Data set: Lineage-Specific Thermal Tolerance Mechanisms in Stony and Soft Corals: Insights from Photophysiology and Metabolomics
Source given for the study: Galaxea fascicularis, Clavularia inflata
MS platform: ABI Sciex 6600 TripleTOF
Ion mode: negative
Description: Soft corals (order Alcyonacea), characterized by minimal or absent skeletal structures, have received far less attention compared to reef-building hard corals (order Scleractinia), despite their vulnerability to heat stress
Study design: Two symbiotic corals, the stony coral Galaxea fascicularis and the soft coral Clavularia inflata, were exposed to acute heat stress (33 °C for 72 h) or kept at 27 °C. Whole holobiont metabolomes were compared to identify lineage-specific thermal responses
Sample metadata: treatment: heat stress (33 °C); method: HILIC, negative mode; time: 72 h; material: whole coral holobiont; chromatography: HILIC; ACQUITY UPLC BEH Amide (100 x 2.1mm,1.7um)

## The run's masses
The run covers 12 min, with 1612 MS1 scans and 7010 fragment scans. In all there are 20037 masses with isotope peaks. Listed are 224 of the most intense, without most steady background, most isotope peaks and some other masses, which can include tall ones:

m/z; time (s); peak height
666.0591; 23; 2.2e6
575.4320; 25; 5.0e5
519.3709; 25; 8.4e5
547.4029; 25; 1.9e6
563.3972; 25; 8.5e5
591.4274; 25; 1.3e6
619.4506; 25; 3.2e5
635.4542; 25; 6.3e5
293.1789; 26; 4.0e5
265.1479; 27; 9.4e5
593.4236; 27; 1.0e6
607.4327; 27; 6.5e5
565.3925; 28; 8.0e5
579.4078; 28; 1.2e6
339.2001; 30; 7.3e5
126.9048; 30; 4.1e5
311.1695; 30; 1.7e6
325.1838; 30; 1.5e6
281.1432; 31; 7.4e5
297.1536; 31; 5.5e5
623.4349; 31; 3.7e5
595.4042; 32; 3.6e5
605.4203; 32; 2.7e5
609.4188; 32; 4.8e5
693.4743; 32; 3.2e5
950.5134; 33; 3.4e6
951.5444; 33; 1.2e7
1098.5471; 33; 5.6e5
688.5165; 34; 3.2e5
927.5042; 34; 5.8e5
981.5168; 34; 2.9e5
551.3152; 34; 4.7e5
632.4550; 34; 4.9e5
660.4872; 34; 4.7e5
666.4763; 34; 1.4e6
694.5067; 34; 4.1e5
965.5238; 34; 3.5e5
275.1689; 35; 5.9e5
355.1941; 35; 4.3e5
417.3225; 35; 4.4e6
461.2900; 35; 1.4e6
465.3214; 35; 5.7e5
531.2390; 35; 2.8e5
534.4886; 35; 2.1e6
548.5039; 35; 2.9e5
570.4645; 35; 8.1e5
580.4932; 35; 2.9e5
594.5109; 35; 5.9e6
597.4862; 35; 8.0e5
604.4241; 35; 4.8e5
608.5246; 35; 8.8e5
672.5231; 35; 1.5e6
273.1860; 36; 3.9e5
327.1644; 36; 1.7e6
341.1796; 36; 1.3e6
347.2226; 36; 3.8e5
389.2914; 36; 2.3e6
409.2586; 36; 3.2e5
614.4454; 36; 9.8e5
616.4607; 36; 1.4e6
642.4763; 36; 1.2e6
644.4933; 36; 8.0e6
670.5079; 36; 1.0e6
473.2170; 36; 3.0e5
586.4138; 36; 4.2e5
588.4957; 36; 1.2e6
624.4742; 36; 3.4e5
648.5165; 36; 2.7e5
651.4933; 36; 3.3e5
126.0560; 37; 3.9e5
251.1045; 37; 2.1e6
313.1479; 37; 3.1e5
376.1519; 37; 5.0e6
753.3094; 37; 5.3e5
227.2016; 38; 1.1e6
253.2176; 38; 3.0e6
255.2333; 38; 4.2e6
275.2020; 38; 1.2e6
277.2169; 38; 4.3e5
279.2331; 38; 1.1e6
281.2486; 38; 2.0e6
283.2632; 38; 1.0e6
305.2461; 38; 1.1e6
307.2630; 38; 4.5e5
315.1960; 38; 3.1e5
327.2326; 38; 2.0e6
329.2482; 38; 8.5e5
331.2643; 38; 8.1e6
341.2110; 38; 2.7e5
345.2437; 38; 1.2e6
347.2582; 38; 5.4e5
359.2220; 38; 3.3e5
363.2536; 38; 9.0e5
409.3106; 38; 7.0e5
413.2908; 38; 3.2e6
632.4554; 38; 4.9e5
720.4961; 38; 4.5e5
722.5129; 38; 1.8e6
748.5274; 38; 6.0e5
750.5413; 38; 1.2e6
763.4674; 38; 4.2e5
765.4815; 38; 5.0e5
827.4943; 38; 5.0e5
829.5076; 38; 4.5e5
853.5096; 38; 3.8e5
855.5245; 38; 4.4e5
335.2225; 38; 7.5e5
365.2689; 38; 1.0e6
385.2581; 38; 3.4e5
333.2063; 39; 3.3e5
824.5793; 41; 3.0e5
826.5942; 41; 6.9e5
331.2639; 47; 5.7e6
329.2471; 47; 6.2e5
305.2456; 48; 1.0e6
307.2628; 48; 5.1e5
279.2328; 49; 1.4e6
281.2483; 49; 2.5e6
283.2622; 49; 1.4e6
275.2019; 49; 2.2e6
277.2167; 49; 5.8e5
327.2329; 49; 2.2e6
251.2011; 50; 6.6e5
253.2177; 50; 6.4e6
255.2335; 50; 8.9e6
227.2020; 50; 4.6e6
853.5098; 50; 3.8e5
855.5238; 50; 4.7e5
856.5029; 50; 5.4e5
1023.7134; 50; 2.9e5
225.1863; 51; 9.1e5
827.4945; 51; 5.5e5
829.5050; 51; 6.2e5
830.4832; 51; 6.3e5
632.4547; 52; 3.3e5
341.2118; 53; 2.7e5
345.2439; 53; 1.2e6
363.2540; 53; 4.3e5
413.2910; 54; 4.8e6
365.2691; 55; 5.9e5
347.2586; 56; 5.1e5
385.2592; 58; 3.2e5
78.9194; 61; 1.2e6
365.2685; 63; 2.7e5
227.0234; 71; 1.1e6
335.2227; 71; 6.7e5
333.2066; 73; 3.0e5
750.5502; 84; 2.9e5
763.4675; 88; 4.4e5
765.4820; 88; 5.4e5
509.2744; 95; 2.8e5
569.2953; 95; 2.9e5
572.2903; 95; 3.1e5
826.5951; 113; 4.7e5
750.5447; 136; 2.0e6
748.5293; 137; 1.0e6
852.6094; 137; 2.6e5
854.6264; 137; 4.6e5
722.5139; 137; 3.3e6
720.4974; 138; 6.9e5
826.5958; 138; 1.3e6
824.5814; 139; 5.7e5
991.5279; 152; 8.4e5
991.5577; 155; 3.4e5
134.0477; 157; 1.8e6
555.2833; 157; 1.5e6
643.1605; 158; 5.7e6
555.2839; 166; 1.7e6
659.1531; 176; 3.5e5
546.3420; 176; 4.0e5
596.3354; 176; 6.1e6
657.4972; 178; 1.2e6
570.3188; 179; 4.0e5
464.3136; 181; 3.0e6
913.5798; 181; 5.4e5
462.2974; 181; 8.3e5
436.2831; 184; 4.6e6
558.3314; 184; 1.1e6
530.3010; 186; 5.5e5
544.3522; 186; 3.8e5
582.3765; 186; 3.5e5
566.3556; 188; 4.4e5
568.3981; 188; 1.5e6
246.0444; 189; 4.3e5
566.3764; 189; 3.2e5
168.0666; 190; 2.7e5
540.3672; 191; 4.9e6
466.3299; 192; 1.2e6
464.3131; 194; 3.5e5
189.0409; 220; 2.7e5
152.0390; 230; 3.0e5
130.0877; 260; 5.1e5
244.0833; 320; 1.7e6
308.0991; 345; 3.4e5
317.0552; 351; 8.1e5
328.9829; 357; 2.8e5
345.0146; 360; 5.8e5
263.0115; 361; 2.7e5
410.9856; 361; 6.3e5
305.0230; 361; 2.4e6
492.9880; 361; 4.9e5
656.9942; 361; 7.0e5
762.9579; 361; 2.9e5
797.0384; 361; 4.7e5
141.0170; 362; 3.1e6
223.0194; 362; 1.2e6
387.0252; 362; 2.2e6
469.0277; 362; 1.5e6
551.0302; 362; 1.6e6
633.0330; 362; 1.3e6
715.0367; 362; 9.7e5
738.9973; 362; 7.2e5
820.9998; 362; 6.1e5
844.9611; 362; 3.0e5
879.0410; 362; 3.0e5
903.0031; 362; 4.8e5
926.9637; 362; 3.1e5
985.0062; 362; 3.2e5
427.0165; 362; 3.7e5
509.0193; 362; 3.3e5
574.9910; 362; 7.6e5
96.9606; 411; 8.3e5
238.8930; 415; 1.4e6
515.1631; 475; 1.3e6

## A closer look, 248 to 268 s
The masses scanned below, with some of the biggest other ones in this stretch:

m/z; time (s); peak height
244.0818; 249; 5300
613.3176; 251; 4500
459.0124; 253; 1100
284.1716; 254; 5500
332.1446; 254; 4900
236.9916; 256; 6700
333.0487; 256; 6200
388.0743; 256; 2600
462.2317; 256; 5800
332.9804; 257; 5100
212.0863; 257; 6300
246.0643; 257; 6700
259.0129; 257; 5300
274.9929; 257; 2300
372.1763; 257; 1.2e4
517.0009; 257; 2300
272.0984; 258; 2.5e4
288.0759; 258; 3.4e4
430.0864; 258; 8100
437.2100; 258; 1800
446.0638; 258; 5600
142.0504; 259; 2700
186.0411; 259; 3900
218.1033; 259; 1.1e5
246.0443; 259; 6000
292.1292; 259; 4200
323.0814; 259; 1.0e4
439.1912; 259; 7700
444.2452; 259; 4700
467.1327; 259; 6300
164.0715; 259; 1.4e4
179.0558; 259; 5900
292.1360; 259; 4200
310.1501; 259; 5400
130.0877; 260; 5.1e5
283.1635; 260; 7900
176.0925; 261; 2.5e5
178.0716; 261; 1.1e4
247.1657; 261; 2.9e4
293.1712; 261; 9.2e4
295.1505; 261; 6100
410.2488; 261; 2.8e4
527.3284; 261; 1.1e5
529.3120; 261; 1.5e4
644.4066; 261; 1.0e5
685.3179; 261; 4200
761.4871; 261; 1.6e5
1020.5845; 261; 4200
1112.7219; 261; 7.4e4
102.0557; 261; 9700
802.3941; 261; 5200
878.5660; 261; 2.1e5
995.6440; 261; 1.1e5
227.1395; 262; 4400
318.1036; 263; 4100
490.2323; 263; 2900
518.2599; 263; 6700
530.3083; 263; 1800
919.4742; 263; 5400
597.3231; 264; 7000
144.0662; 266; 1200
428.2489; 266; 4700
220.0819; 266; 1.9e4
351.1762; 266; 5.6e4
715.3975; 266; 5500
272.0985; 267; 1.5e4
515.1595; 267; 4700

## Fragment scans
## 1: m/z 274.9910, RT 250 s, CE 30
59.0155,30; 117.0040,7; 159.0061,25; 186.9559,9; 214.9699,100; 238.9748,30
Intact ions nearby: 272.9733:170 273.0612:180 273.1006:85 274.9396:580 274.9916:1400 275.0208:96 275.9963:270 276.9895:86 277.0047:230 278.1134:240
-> Reads as inorganic or metal-containing ion. This scan alone may not settle the call.

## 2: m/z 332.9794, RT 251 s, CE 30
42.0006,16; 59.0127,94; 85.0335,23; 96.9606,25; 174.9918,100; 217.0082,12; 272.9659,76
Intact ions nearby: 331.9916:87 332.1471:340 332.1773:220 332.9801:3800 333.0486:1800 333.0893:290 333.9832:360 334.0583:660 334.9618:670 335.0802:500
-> Fragments with one fitting formula: 59.0127 C2H3O2-. Ranked ion formulas (unconfirmed): C7H11O11P2- 0.15.

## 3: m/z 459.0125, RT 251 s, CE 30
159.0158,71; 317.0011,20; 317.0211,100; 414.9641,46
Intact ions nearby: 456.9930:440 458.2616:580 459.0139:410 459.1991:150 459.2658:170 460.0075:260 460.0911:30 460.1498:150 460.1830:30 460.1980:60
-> Reads as inorganic or metal-containing ion. This scan alone may not settle the call.

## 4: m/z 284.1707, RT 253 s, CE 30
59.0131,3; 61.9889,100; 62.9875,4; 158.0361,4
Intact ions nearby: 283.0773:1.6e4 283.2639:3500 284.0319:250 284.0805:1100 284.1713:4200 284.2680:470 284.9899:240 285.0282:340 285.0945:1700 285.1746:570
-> Ranked ion formulas (unconfirmed): C11H26NO7- 0.66.

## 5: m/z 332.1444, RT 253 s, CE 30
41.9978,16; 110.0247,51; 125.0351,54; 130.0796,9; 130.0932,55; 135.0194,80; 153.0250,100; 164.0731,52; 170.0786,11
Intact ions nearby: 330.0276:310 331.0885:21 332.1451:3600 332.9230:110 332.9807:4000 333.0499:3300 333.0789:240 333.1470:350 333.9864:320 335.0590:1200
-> Fragments with one fitting formula: 125.0351 C5H5N2O2-, 110.0247 C5H4NO2-.

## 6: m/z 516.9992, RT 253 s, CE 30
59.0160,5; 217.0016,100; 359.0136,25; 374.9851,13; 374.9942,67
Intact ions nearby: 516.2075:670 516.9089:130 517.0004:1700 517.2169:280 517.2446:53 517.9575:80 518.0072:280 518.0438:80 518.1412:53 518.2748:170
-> Reads as metal adduct ion.

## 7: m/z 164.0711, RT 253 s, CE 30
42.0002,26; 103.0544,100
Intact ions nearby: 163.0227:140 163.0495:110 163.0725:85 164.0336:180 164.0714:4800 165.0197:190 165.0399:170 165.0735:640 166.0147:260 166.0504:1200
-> Ion C9H10NO2-, likely [M-H]- of C9H11NO2; structure open.
Assigned peaks: 103.0544 C8H7- (loss of CH3NO2)

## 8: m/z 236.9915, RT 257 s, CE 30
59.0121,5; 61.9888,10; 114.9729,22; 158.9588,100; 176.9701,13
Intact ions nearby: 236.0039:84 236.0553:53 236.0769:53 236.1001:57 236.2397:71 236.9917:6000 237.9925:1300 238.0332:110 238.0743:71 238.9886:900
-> Reads as inorganic or metal-containing ion.

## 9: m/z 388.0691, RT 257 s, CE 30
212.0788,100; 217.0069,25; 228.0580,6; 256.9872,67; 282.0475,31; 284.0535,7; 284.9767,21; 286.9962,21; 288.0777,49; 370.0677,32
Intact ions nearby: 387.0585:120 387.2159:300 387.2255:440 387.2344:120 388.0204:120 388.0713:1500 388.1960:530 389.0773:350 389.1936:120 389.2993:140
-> Ranked ion formulas (unconfirmed): C16H14ClF3N3O3- 0.22.

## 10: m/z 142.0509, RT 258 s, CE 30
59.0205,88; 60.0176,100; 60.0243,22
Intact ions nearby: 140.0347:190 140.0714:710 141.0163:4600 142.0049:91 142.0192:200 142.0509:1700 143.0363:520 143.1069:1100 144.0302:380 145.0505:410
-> Ion formula probably C6H8NO3-. This scan alone may not settle the call. Much of the strong signal is not assigned to this ion.

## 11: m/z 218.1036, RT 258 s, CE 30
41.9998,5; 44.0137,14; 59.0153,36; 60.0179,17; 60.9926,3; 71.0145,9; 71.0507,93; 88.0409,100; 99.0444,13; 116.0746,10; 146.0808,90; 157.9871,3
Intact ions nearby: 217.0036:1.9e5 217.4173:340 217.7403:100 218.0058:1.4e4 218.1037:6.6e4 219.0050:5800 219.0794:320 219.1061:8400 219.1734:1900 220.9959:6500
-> Level 2: pantothenic acid | C9H17NO5 | [M-H]- | CC(C)(CO)C(O)C(=O)NCCC(=O)O. (Organooxygen compounds).
Assigned peaks: 44.0137 CH2NO-; 71.0145 C3H3O2-; 71.0507 C4H7O-; 88.0409 C3H6NO2-; 99.0444 C5H7O2-

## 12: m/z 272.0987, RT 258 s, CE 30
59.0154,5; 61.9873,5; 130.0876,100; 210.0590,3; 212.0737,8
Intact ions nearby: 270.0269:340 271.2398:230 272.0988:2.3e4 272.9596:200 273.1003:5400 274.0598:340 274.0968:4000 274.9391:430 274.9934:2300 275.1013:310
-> No confident match or formula.

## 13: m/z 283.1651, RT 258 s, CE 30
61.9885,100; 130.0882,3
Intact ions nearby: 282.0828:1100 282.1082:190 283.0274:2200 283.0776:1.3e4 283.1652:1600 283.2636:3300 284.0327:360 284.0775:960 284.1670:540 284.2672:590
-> Ion formula probably C14H23N2O4-. This scan alone may not settle the call. The spectrum may be mixed.

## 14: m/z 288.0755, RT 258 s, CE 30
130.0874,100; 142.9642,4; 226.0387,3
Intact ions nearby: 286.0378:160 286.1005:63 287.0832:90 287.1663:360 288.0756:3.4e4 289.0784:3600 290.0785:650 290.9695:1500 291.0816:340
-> Ranked ion formulas (unconfirmed): C8H20NO6P2- 0.22; C8H18NO8S- 0.13.

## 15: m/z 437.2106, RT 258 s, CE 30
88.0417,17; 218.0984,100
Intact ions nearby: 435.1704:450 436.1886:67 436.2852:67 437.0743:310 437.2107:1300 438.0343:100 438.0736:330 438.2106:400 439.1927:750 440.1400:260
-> Tentatively pantothenic acid, CC(C)(CO)C(O)C(=O)NCCC(=O)O (C9H17NO5, [2M-H]-). This ion alone may not settle the call.
Assigned peaks: 218.0984 C16H12N-

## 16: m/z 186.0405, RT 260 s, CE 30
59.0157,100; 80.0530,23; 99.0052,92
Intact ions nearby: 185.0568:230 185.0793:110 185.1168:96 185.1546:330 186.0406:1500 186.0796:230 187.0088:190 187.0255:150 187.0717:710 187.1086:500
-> Ion C7H8NO5-, likely [M-H]- of C7H9NO5; structure open. Much of the strong signal is not assigned to this ion.

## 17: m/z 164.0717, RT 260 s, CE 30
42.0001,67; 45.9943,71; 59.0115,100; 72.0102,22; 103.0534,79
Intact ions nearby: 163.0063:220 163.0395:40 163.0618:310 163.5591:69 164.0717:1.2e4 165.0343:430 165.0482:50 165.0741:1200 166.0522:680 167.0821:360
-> Ion formula C9H10NO2-; adduct and structure open. This scan alone may not settle the call. Much of the strong signal is not assigned to this ion.

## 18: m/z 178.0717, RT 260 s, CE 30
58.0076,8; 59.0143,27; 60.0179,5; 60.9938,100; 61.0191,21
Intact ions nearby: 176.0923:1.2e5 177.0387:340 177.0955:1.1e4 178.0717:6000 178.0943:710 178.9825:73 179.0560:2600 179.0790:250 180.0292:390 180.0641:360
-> Ion formula C6H12NO5-; adduct and structure open.
Assigned peaks: 59.0143 C2H3O2-; 60.9938 CHO3-

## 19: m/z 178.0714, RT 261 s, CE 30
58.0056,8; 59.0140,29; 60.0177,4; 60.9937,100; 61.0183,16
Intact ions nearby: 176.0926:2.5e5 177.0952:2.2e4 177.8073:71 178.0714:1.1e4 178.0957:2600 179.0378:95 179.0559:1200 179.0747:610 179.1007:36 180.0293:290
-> Ion formula C6H12NO5-; adduct and structure open.
Assigned peaks: 59.0140 C2H3O2-; 60.9937 CHO3-

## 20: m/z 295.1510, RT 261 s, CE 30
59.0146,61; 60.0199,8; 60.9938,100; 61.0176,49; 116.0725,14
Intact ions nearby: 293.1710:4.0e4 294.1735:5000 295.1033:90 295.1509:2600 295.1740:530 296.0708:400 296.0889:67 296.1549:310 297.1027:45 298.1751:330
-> Fragments with one fitting formula: 116.0725 C5H10NO2-, 59.0146 C2H3O2-. Ranked ion formulas (unconfirmed): C11H23N2O7- 0.19.

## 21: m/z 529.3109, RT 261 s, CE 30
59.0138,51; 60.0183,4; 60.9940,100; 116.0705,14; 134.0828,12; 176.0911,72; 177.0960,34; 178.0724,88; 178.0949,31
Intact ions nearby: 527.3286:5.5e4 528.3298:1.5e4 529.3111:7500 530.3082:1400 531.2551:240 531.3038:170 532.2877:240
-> Fragments with one fitting formula: 134.0828 C5H12NO3-, 116.0705 C5H10NO2-, 59.0138 C2H3O2-.

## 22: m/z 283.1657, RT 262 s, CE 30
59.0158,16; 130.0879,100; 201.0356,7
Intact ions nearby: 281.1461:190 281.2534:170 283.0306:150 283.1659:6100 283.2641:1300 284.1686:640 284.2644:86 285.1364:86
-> Ion C14H23N2O4-, likely [M-H]- of C14H24N2O4; structure open. Likely class: Carboxylic acids and derivatives.
Assigned peaks: 130.0879 C6H12NO2-

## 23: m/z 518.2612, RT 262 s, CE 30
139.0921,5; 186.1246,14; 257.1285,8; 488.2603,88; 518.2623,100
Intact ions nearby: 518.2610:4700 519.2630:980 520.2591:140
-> Ion formula C25H36N5O7-; adduct and structure open. This scan alone may not settle the call.

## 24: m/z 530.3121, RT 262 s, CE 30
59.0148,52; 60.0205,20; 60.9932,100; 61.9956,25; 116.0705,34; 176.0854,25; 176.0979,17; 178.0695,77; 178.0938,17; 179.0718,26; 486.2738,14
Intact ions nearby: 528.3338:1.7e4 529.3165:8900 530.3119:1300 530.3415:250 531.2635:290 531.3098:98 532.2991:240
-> Fragments with one fitting formula: 116.0705 C5H10NO2-, 59.0148 C2H3O2-.

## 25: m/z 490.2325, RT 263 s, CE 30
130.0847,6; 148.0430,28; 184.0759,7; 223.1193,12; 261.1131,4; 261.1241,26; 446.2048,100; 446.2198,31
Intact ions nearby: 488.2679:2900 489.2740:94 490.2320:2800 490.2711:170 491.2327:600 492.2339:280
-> Not annotated.

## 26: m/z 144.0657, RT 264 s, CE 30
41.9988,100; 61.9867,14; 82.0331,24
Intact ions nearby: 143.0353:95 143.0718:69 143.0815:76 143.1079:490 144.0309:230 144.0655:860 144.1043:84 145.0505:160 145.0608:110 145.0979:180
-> Ion formula probably C6H10NO3-.
Assigned peaks: 41.9988 CNO-

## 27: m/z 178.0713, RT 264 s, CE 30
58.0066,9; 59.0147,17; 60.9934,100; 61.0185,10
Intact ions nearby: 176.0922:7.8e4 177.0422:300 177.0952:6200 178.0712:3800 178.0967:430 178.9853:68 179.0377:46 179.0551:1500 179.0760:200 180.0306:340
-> Ion formula C6H12NO5-; adduct and structure open.
Assigned peaks: 59.0147 C2H3O2-; 60.9934 CHO3-

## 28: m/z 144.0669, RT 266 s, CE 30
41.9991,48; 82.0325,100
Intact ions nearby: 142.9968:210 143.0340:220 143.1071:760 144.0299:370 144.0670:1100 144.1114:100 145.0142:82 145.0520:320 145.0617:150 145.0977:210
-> Ion C6H10NO3-, likely [M-H]- of C6H11NO3; structure open. Much of the strong signal is not assigned to this ion.

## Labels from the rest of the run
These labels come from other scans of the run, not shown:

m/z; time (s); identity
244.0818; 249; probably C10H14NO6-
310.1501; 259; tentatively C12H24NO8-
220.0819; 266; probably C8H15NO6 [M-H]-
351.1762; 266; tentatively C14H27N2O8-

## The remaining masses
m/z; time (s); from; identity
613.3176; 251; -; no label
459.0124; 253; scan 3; probably an inorganic or metal-containing ion
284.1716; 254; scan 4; no label
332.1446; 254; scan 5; no label
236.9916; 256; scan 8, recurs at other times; probably an inorganic or metal-containing ion (perhaps background, or a peak's tail)
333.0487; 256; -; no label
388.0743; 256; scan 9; no label
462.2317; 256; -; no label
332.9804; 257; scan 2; no label
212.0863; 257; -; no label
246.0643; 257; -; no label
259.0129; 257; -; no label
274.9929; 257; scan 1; probably an inorganic or metal-containing ion
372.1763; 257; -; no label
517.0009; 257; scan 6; probably a metal adduct ion
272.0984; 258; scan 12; no label
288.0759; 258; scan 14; no label
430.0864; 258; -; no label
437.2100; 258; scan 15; tentatively pantothenic acid, C9H17NO5 [2M-H]-
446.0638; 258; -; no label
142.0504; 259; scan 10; tentatively C6H8NO3- (the spectrum may be mixed)
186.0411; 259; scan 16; probably C7H9NO5 [M-H]- (the spectrum may be mixed)
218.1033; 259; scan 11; putatively pantothenic acid, C9H17NO5 [M-H]-
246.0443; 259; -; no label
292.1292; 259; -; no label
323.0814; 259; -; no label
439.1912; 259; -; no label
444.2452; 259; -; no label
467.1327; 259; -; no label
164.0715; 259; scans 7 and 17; probably C9H11NO2 [M-H]-
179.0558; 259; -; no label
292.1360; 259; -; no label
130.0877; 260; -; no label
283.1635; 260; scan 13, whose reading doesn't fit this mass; no label
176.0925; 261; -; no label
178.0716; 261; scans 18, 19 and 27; C6H12NO5-
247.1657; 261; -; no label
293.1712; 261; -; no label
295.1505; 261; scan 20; no label
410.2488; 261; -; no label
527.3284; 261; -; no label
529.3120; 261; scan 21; no label
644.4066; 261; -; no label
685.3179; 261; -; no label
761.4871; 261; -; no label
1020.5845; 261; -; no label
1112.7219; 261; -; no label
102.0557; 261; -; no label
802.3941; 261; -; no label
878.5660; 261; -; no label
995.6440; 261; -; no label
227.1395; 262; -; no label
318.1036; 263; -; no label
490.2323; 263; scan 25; no label
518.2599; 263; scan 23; probably C25H36N5O7-
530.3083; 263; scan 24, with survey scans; probably an isotope peak of 529.3120
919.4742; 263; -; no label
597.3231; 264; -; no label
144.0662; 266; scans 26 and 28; probably C6H11NO3 [M-H]- (the spectrum may be mixed)
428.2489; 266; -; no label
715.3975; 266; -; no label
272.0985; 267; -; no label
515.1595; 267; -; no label